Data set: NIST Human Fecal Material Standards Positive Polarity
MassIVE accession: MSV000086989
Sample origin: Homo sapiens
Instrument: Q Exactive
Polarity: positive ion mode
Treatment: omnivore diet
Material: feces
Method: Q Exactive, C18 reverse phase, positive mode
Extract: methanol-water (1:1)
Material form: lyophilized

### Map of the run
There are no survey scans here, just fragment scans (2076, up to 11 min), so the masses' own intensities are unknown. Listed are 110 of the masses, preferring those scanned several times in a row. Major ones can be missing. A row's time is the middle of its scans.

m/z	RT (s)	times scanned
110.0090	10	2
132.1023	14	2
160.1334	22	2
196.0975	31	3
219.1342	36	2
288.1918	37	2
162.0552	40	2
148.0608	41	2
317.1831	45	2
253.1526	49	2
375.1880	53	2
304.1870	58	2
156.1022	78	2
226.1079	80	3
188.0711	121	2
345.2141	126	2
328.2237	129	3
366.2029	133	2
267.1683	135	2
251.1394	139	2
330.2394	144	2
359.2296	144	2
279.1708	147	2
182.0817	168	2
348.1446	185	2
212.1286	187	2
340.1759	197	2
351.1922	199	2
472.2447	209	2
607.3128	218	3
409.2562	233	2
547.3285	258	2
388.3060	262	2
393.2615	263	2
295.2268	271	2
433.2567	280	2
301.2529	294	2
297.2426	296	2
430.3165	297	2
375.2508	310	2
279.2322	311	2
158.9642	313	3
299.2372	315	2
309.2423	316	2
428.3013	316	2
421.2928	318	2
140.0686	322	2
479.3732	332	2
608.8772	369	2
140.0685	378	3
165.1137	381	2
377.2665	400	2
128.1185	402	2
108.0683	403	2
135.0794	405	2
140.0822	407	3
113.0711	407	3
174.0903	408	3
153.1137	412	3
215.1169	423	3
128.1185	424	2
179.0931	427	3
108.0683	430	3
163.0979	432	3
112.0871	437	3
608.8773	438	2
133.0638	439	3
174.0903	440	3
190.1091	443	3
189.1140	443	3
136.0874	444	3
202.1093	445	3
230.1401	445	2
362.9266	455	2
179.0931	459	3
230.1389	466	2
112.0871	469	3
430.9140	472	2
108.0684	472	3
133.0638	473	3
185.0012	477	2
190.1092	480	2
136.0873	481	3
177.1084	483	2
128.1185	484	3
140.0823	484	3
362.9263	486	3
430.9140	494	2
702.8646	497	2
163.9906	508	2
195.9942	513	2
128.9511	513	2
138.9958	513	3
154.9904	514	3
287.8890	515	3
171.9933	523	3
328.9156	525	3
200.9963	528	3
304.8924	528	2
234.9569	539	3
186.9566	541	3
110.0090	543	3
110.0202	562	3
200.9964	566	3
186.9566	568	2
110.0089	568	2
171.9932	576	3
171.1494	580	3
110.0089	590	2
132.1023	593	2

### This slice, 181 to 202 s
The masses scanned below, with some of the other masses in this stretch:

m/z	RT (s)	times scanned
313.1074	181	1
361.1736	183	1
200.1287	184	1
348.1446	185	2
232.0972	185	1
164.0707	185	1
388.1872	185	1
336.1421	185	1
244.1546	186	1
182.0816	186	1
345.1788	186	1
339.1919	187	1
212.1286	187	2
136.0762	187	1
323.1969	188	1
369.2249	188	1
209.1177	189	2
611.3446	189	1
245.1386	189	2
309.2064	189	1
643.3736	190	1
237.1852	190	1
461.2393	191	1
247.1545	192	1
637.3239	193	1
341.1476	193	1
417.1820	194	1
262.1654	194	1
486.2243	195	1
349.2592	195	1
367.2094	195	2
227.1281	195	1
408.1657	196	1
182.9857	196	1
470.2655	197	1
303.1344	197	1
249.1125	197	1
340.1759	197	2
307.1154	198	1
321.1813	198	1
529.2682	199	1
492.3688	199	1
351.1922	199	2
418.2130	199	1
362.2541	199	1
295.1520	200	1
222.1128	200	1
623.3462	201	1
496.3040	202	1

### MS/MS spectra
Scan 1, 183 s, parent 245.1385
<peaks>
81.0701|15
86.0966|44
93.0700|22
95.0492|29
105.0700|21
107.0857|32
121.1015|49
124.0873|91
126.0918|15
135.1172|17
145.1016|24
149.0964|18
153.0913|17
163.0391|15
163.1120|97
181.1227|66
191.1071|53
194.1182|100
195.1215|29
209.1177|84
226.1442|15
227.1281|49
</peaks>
Neutral losses: H2O to 227.1281, 2 H2O to 209.1177, 3 H2O to 191.1071, CH2O2 + H2O to 181.1227. Low-mass fragments fit 135.1172 C10H15+, 126.0918 C7H12NO+, 124.0873 C6H10N3+, 121.1015 C9H13+, 107.0857 C8H11+, 95.0492 C6H7O+, 93.0700 C7H9+, 86.0966 C5H12N+, 81.0701 C6H9+. Commonly read as 86.0966 (leucine or isoleucine immonium), though other structures fit. No confident formula. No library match.

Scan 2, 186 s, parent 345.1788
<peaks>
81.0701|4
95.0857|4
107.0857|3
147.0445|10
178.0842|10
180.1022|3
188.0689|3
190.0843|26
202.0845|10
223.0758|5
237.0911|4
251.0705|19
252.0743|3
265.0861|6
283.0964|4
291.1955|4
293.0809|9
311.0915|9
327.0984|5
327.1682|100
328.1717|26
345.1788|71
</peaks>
Tentative composition C17H26N2NaO4+. Confidence 0.51.
Peaks: 345.1788 = C17H26N2NaO4+ precursor | 327.1682 = C17H24N2NaO3+ (H2O lost) | 202.0845 = C10H13NNaO2+ (C7H13NO2 lost) | 190.0843 = C9H13NNaO2+ (C8H13NO2 lost) | 178.0842 = C8H13NNaO2+ (C9H13NO2 lost) | 147.0445 = C9H7O2+ (C8H19N2NaO2 lost) | 81.0701 = C6H9+
Ranked candidates for C17H26N2O4 [M+Na]+: CC(=O)C1CN(CN2CC(C(C)=O)C(C(C)=O)C2)CC1C(C)=O 0.06 | 1,5-bis(7-oxoazepan-2-yl)pentane-1,5-dione, O=C1CCCCC(C(=O)CCCC(=O)C2CCCCC(=O)N2)N1 0.05 | other 0.89

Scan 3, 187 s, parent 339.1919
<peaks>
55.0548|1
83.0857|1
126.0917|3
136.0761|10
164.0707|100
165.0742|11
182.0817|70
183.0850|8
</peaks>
Tentative composition C17H27N2O5+. This ion alone may not settle the call. Confidence 0.60.
Peaks: 182.0817 = C9H12NO3+ (C8H15NO2 lost) | 164.0707 = C9H10NO2+ (C8H17NO3 lost) | 136.0761 = C8H10NO+

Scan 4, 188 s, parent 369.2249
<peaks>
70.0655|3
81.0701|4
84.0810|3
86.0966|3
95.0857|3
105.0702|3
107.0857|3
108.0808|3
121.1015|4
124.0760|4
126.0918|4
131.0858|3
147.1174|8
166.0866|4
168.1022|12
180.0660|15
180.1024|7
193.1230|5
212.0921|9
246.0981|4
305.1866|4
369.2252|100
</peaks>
Low-mass fragments fit 147.1174 C11H15+, 131.0858 C10H11+, 126.0918 C7H12NO+, 124.0760 C7H10NO+, 121.1015 C9H13+, 108.0808 C7H10N+, 107.0857 C8H11+, 105.0702 C8H9+, 95.0857 C7H11+, 86.0966 C5H12N+, 84.0810 C5H10N+, 81.0701 C6H9+, 70.0655 C4H8N+. Commonly read as 86.0966 (leucine or isoleucine immonium), 84.0810 (lysine or pipecolate immonium), 70.0655 (proline immonium), though other structures fit. No confident formula. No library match.

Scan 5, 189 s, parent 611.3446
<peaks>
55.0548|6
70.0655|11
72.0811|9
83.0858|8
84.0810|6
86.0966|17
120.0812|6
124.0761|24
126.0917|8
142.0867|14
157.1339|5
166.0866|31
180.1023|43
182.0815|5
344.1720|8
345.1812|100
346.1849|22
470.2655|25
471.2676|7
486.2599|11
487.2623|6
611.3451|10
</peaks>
Likely formula C33H46N4O7 ([M+H]+, ion C33H47N4O7+). Confidence 0.79.
Peaks: 611.3451 = C33H47N4O7+ precursor | 486.2599 = C26H36N3O6+ (C7H11NO lost) | 470.2655 = C26H36N3O5+ (C7H11NO2 lost) | 345.1812 = C19H25N2O4+ | 344.1720 = C16H26NO7+ | 182.0815 = C9H12NO3+ | 180.1023 = C10H14NO2+ | 166.0866 = C9H12NO2+ | 157.1339 = C8H17N2O+ | 142.0867 = C7H12NO2+ | 126.0917 = C7H12NO+ | 124.0761 = C7H10NO+ | 120.0812 = C8H10N+ | 86.0966 = C5H12N+ | 84.0810 = C5H10N+ | 83.0858 = C6H11+ | 72.0811 = C4H10N+ | 70.0655 = C4H8N+ | 55.0548 = C4H7+

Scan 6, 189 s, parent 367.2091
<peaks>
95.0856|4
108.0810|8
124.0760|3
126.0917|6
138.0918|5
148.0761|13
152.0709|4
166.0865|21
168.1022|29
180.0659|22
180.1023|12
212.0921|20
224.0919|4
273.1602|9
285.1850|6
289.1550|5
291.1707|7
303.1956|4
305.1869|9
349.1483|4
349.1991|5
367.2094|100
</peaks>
Neutral losses: H2O to 349.1991. Low-mass fragments fit 152.0709 C8H10NO2+, 138.0918 C8H12NO+, 126.0917 C7H12NO+, 124.0760 C7H10NO+, 108.0810 C7H10N+, 95.0856 C7H11+. No confident formula. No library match.

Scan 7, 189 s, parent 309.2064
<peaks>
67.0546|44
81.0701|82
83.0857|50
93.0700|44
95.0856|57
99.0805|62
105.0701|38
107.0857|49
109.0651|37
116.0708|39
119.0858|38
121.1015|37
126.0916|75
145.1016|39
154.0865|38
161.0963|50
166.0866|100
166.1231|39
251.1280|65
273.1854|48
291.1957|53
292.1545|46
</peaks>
Likely formula C18H28O4 ([M+H]+, ion C18H29O4+). This scan alone may not settle the call. Confidence 0.77.
Peaks: 291.1957 = C18H27O3+ (H2O lost) | 273.1854 = C18H25O2+ (2 H2O lost) | 251.1280 = C14H19O4+ (C4H10 lost) | 161.0963 = C11H13O+ (C7H16O3 lost) | 145.1016 = C11H13+ (C7H16O4 lost) | 121.1015 = C9H13+ (C9H16O4 lost) | 119.0858 = C9H11+ (C9H18O4 lost) | 109.0651 = C7H9O+ | 107.0857 = C8H11+ | 105.0701 = C8H9+ | 99.0805 = C6H11O+ | 95.0856 = C7H11+ | 93.0700 = C7H9+ | 83.0857 = C6H11+ | 81.0701 = C6H9+ | 67.0546 = C5H7+

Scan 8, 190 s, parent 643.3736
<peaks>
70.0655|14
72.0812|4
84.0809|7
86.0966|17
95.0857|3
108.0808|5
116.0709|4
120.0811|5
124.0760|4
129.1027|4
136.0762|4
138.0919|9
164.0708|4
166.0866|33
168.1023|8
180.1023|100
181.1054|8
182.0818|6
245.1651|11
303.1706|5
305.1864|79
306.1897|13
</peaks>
Low-mass fragments fit 138.0919 C8H12NO+, 86.0966 C5H12N+, 84.0809 C5H10N+, 70.0655 C4H8N+. Commonly read as 86.0966 (leucine or isoleucine immonium), though other structures fit. No confident formula. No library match.

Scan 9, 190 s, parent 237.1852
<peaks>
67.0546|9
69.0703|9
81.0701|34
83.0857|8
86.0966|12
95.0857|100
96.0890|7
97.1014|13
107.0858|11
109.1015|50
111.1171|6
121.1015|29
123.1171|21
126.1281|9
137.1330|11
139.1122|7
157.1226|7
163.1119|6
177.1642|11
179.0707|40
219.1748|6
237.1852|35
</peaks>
Neutral losses: C2H4O2 to 177.1642. Low-mass fragments fit 163.1119 C11H15O+, 157.1226 C9H17O2+, 139.1122 C9H15O+, 137.1330 C10H17+, 123.1171 C9H15+, 121.1015 C9H13+, 111.1171 C8H15+, 109.1015 C8H13+, 107.0858 C8H11+, 97.1014 C7H13+, 95.0857 C7H11+, 86.0966 C5H12N+, 83.0857 C6H11+, 81.0701 C6H9+, 69.0703 C5H9+, 67.0546 C5H7+. No confident formula. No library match.

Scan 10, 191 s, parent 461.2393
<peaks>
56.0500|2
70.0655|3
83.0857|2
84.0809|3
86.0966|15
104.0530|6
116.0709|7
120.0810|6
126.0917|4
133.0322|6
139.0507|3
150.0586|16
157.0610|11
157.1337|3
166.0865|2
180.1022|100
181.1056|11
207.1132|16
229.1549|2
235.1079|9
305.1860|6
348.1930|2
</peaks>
Low-mass fragments fit 157.0610 C6H9N2O3+, 120.0810 C8H10N+, 116.0709 C5H10NO2+, 86.0966 C5H12N+. Commonly read as 86.0966 (leucine or isoleucine immonium), though other structures fit. No confident formula. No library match.

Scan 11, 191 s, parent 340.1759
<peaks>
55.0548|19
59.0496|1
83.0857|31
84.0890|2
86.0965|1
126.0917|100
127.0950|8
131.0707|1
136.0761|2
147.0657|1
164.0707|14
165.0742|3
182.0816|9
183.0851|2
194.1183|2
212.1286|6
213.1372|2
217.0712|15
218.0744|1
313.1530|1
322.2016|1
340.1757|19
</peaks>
Ranked ion formulas (unconfirmed): C17H26NO6+ 0.75. Assuming C17H26NO6+: assigned ions: 217.0712 C9H13O6+, 212.1286 C11H18NO3+, 182.0816 C9H12NO3+, 164.0707 C9H10NO2+, 83.0857 C6H11+, 55.0548 C4H7+. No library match.

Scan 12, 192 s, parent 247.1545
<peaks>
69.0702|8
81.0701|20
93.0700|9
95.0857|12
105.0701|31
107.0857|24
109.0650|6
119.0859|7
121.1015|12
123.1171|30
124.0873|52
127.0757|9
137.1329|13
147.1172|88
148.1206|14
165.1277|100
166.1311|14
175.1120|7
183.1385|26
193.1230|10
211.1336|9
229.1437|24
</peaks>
Likely formula C12H22O5 ([M+H]+, ion C12H23O5+). Confidence 0.99.
Peaks: 229.1437 = C12H21O4+ (H2O lost) | 211.1336 = C12H19O3+ (2 H2O lost) | 193.1230 = C12H17O2+ (3 H2O lost) | 183.1385 = C11H19O2+ (CH2O2 + H2O lost) | 175.1120 = C12H15O+ | 165.1277 = C11H17O+ | 147.1172 = C11H15+ | 137.1329 = C10H17+ (C2H6O5 lost) | 127.0757 = C7H11O2+ (C5H12O3 lost) | 123.1171 = C9H15+ (C3H8O5 lost) | 121.1015 = C9H13+ | 119.0859 = C9H11+ | 109.0650 = C7H9O+ | 107.0857 = C8H11+ | 105.0701 = C8H9+ | 95.0857 = C7H11+ (C5H12O5 lost) | 93.0700 = C7H9+ | 81.0701 = C6H9+ (C6H14O5 lost) | 69.0702 = C5H9+ (C7H14O5 lost)
Ranked candidates for C12H22O5 [M+H]+: 3-hydroxydodecanedioic acid, O=C(O)CCCCCCCCC(O)CC(=O)O 0.10 | 5-hydroxydodecanedioic acid, O=C(O)CCCCCCC(O)CCCC(=O)O 0.04 | 2-hydroxydodecanedioic acid, O=C(O)CCCCCCCCCC(O)C(=O)O 0.04 | other 0.82

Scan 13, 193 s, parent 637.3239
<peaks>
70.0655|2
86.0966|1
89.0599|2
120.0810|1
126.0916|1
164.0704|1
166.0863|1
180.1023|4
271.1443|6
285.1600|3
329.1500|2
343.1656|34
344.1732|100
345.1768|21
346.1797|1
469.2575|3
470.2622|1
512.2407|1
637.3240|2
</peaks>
Likely formula C17H22N2O4 ([2M+H]+, ion C34H45N4O8+). This ion alone may not settle the call. Confidence 0.87.
Peaks: 637.3240 = C34H45N4O8+ precursor | 344.1732 = C19H24N2O4+• | 343.1656 = C19H23N2O4+ | 271.1443 = C16H19N2O2+ | 180.1023 = C10H14NO2+

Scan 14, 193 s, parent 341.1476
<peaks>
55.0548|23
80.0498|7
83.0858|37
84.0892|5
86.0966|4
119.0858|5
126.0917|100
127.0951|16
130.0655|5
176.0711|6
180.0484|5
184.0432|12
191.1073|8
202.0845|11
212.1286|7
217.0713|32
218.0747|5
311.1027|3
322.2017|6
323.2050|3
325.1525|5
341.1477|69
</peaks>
Likely formula C17H22N2O4 ([M+Na]+, ion C17H22N2NaO4+). This ion alone may not settle the call. Confidence 0.72.
Peaks: 341.1477 = C17H22N2NaO4+ precursor | 217.0713 = C10H12NNaO3+• | 212.1286 = C11H18NO3+ (C6H4NNaO lost) | 202.0845 = C10H13NNaO2+ (C7H9NO2 lost) | 191.1073 = C12H15O2+ (C5H7N2NaO2 lost) | 176.0711 = C10H10NO2+ (C7H12NNaO2 lost) | 130.0655 = C9H8N+ | 126.0917 = C7H12NO+ | 119.0858 = C9H11+ | 83.0858 = C6H11+ | 80.0498 = C5H6N+ | 55.0548 = C4H7+

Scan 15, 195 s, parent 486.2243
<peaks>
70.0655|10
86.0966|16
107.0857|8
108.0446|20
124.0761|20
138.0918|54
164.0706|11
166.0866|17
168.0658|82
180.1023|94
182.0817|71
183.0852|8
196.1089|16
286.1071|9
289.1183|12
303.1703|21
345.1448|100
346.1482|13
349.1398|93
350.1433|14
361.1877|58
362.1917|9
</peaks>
Low-mass fragments fit 168.0658 C8H10NO3+, 138.0918 C8H12NO+, 124.0761 C7H10NO+, 108.0446 C6H6NO+, 107.0857 C8H11+, 86.0966 C5H12N+, 70.0655 C4H8N+. Commonly read as 86.0966 (leucine or isoleucine immonium), though other structures fit. Ranked ion formulas (unconfirmed): C25H32N3O7+ 0.47. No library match.

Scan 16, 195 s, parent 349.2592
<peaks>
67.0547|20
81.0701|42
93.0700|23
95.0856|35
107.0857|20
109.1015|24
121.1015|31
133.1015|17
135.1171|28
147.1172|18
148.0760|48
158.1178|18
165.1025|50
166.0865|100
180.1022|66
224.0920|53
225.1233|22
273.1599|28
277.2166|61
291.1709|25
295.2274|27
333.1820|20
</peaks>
Tentative composition C18H37O6+. The call may need more than this one scan.

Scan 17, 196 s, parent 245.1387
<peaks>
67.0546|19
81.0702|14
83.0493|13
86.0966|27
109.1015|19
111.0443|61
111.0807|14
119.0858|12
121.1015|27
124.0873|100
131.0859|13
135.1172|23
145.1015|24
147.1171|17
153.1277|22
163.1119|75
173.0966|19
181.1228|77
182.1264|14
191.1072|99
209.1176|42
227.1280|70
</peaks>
Neutral losses: H2O to 227.1280, 2 H2O to 209.1176, 3 H2O to 191.1072, CH2O2 + H2O to 181.1228. Low-mass fragments fit 153.1277 C10H17O+, 135.1172 C10H15+, 124.0873 C6H10N3+, 121.1015 C9H13+, 111.0807 C7H11O+, 111.0443 C6H7O2+, 109.1015 C8H13+, 86.0966 C5H12N+, 83.0493 C5H7O+, 81.0702 C6H9+, 67.0546 C5H7+. Commonly read as 86.0966 (leucine or isoleucine immonium), though other structures fit. No confident formula. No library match.

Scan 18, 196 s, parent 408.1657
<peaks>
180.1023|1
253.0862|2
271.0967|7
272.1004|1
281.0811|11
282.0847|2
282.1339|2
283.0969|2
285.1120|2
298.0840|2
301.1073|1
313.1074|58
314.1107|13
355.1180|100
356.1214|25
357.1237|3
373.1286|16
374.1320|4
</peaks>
Tentatively COc1cc(CCC(=O)O)cc(-c2cc(CCC(=O)O)cc(OC)c2O)c1O (C20H22O8, [M+NH4]+). Confidence 0.64. Likely class: Phenylpropanoic acids.
Peaks: 373.1286 = C20H21O7+ (H2O + NH3 lost) | 355.1180 = C20H19O6+ (2 H2O + NH3 lost) | 313.1074 = C18H17O5+ | 281.0811 = C17H13O4+ | 271.0967 = C16H15O4+ (C4H11NO4 lost)
Ranked candidates for C20H22O8 [M+NH4]+: COc1cc(CCC(=O)O)cc(-c2cc(CCC(=O)O)cc(OC)c2O)c1O 0.64 | other 0.36

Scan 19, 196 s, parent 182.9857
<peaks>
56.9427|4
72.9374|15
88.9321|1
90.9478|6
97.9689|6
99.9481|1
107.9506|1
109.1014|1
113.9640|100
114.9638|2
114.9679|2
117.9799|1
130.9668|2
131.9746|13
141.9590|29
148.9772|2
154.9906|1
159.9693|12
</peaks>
Reads as inorganic or metal-containing ion. Confidence 0.80.

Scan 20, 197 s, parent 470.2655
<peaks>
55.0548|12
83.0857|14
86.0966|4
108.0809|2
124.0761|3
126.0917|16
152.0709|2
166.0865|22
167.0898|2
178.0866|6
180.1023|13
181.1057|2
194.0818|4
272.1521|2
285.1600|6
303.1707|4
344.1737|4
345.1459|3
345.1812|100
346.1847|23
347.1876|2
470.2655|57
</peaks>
Tentative composition C26H36N3O5+. Possibly formed in the source. Confidence 0.88.
Peaks: 470.2655 = C26H36N3O5+ precursor | 345.1812 = C19H25N2O4+ (C7H11NO lost) | 285.1600 = C17H21N2O2+ (C9H15NO3 lost) | 180.1023 = C10H14NO2+ | 178.0866 = C10H12NO2+ | 166.0865 = C9H12NO2+ | 126.0917 = C7H12NO+ | 83.0857 = C6H11+ | 55.0548 = C4H7+

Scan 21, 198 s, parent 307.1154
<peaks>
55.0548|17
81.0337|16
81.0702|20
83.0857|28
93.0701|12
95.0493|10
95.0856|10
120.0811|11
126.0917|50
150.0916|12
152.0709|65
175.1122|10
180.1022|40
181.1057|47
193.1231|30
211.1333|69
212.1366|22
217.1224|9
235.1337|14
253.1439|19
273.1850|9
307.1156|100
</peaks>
Low-mass fragments fit 152.0709 C8H10NO2+, 150.0916 C9H12NO+, 126.0917 C7H12NO+, 120.0811 C8H10N+, 95.0856 C7H11+, 95.0493 C6H7O+, 93.0701 C7H9+, 83.0857 C6H11+, 81.0702 C6H9+, 81.0337 C5H5O+, 55.0548 C4H7+. Commonly read as 120.0811 (phenylalanine immonium), though other structures fit. No confident formula. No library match.

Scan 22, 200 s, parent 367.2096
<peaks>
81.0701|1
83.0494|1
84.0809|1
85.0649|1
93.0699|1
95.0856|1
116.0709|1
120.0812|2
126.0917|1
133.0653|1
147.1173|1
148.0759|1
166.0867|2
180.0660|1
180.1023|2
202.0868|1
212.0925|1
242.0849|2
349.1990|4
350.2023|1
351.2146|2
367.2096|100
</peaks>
Neutral losses: H2O to 349.1990. Low-mass fragments fit 147.1173 C11H15+, 126.0917 C7H12NO+, 120.0812 C8H10N+, 116.0709 C5H10NO2+, 95.0856 C7H11+, 93.0699 C7H9+, 85.0649 C5H9O+, 84.0809 C5H10N+, 83.0494 C5H7O+, 81.0701 C6H9+. Commonly read as 120.0812 (phenylalanine immonium), 84.0809 (lysine or pipecolate immonium), though other structures fit. No confident formula. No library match.

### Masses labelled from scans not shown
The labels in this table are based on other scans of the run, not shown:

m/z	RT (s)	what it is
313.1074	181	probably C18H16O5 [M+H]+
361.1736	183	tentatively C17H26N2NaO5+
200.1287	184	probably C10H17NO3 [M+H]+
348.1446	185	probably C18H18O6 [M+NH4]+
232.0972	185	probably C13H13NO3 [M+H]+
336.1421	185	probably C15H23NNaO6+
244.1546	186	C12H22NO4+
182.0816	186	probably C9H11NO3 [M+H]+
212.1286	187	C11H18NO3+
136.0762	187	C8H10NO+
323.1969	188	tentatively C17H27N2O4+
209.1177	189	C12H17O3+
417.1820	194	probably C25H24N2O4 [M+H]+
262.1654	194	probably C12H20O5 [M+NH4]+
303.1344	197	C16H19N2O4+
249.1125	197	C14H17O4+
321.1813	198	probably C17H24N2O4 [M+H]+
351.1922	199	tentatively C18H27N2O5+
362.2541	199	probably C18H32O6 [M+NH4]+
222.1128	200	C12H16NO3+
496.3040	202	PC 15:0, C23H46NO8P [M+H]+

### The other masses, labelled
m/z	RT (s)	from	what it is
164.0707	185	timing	probably [M+H-H2O]+ of the molecule that gives 182.0816 (C9H11NO3)
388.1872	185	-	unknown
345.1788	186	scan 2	tentatively C17H26N2NaO4+
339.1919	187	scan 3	tentatively C17H27N2O5+
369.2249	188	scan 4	unknown
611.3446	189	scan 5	probably C33H46N4O7 [M+H]+
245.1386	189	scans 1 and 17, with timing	probably [M+H]+ of the molecule that gives 262.1654 (C12H20O5)
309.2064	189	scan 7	probably C18H28O4 [M+H]+
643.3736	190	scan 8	unknown
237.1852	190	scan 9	unknown
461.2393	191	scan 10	unknown
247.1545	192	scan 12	probably C12H22O5 [M+H]+
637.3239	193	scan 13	probably C17H22N2O4 [2M+H]+
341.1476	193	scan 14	probably C17H22N2O4 [M+Na]+
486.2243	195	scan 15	unknown
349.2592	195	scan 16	tentatively C18H37O6+
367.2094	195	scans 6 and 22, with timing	probably [M+Na]+ of the molecule that gives 362.2541 (C18H32O6)
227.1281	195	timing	probably [M+H-H2O]+ of the molecule that gives 262.1654 (C12H20O5)
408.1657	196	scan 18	tentatively COc1cc(CCC(=O)O)cc(-c2cc(CCC(=O)O)cc(OC)c2O)c1O, C20H22O8 [M+NH4]+
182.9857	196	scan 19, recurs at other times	probably an inorganic or metal-containing ion (perhaps background, or a peak's tail)
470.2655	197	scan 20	tentatively C26H36N3O5+
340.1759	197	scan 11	unknown
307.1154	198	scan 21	unknown
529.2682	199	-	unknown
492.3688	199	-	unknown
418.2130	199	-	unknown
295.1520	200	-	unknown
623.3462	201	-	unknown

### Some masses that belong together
- At 186 s, 2 masses probably come from one molecule, C9H11NO3: 182.0816 [M+H]+ and 164.0707 [M+H-H2O]+.
- At 194 s, 3 masses probably come from one molecule, C12H20O5: 262.1654 [M+NH4]+, 245.1386 [M+H]+ and 227.1281 [M+H-H2O]+.
- At 199 s, 2 masses probably come from one molecule, C18H32O6: 362.2541 [M+NH4]+ and 367.2094 [M+Na]+.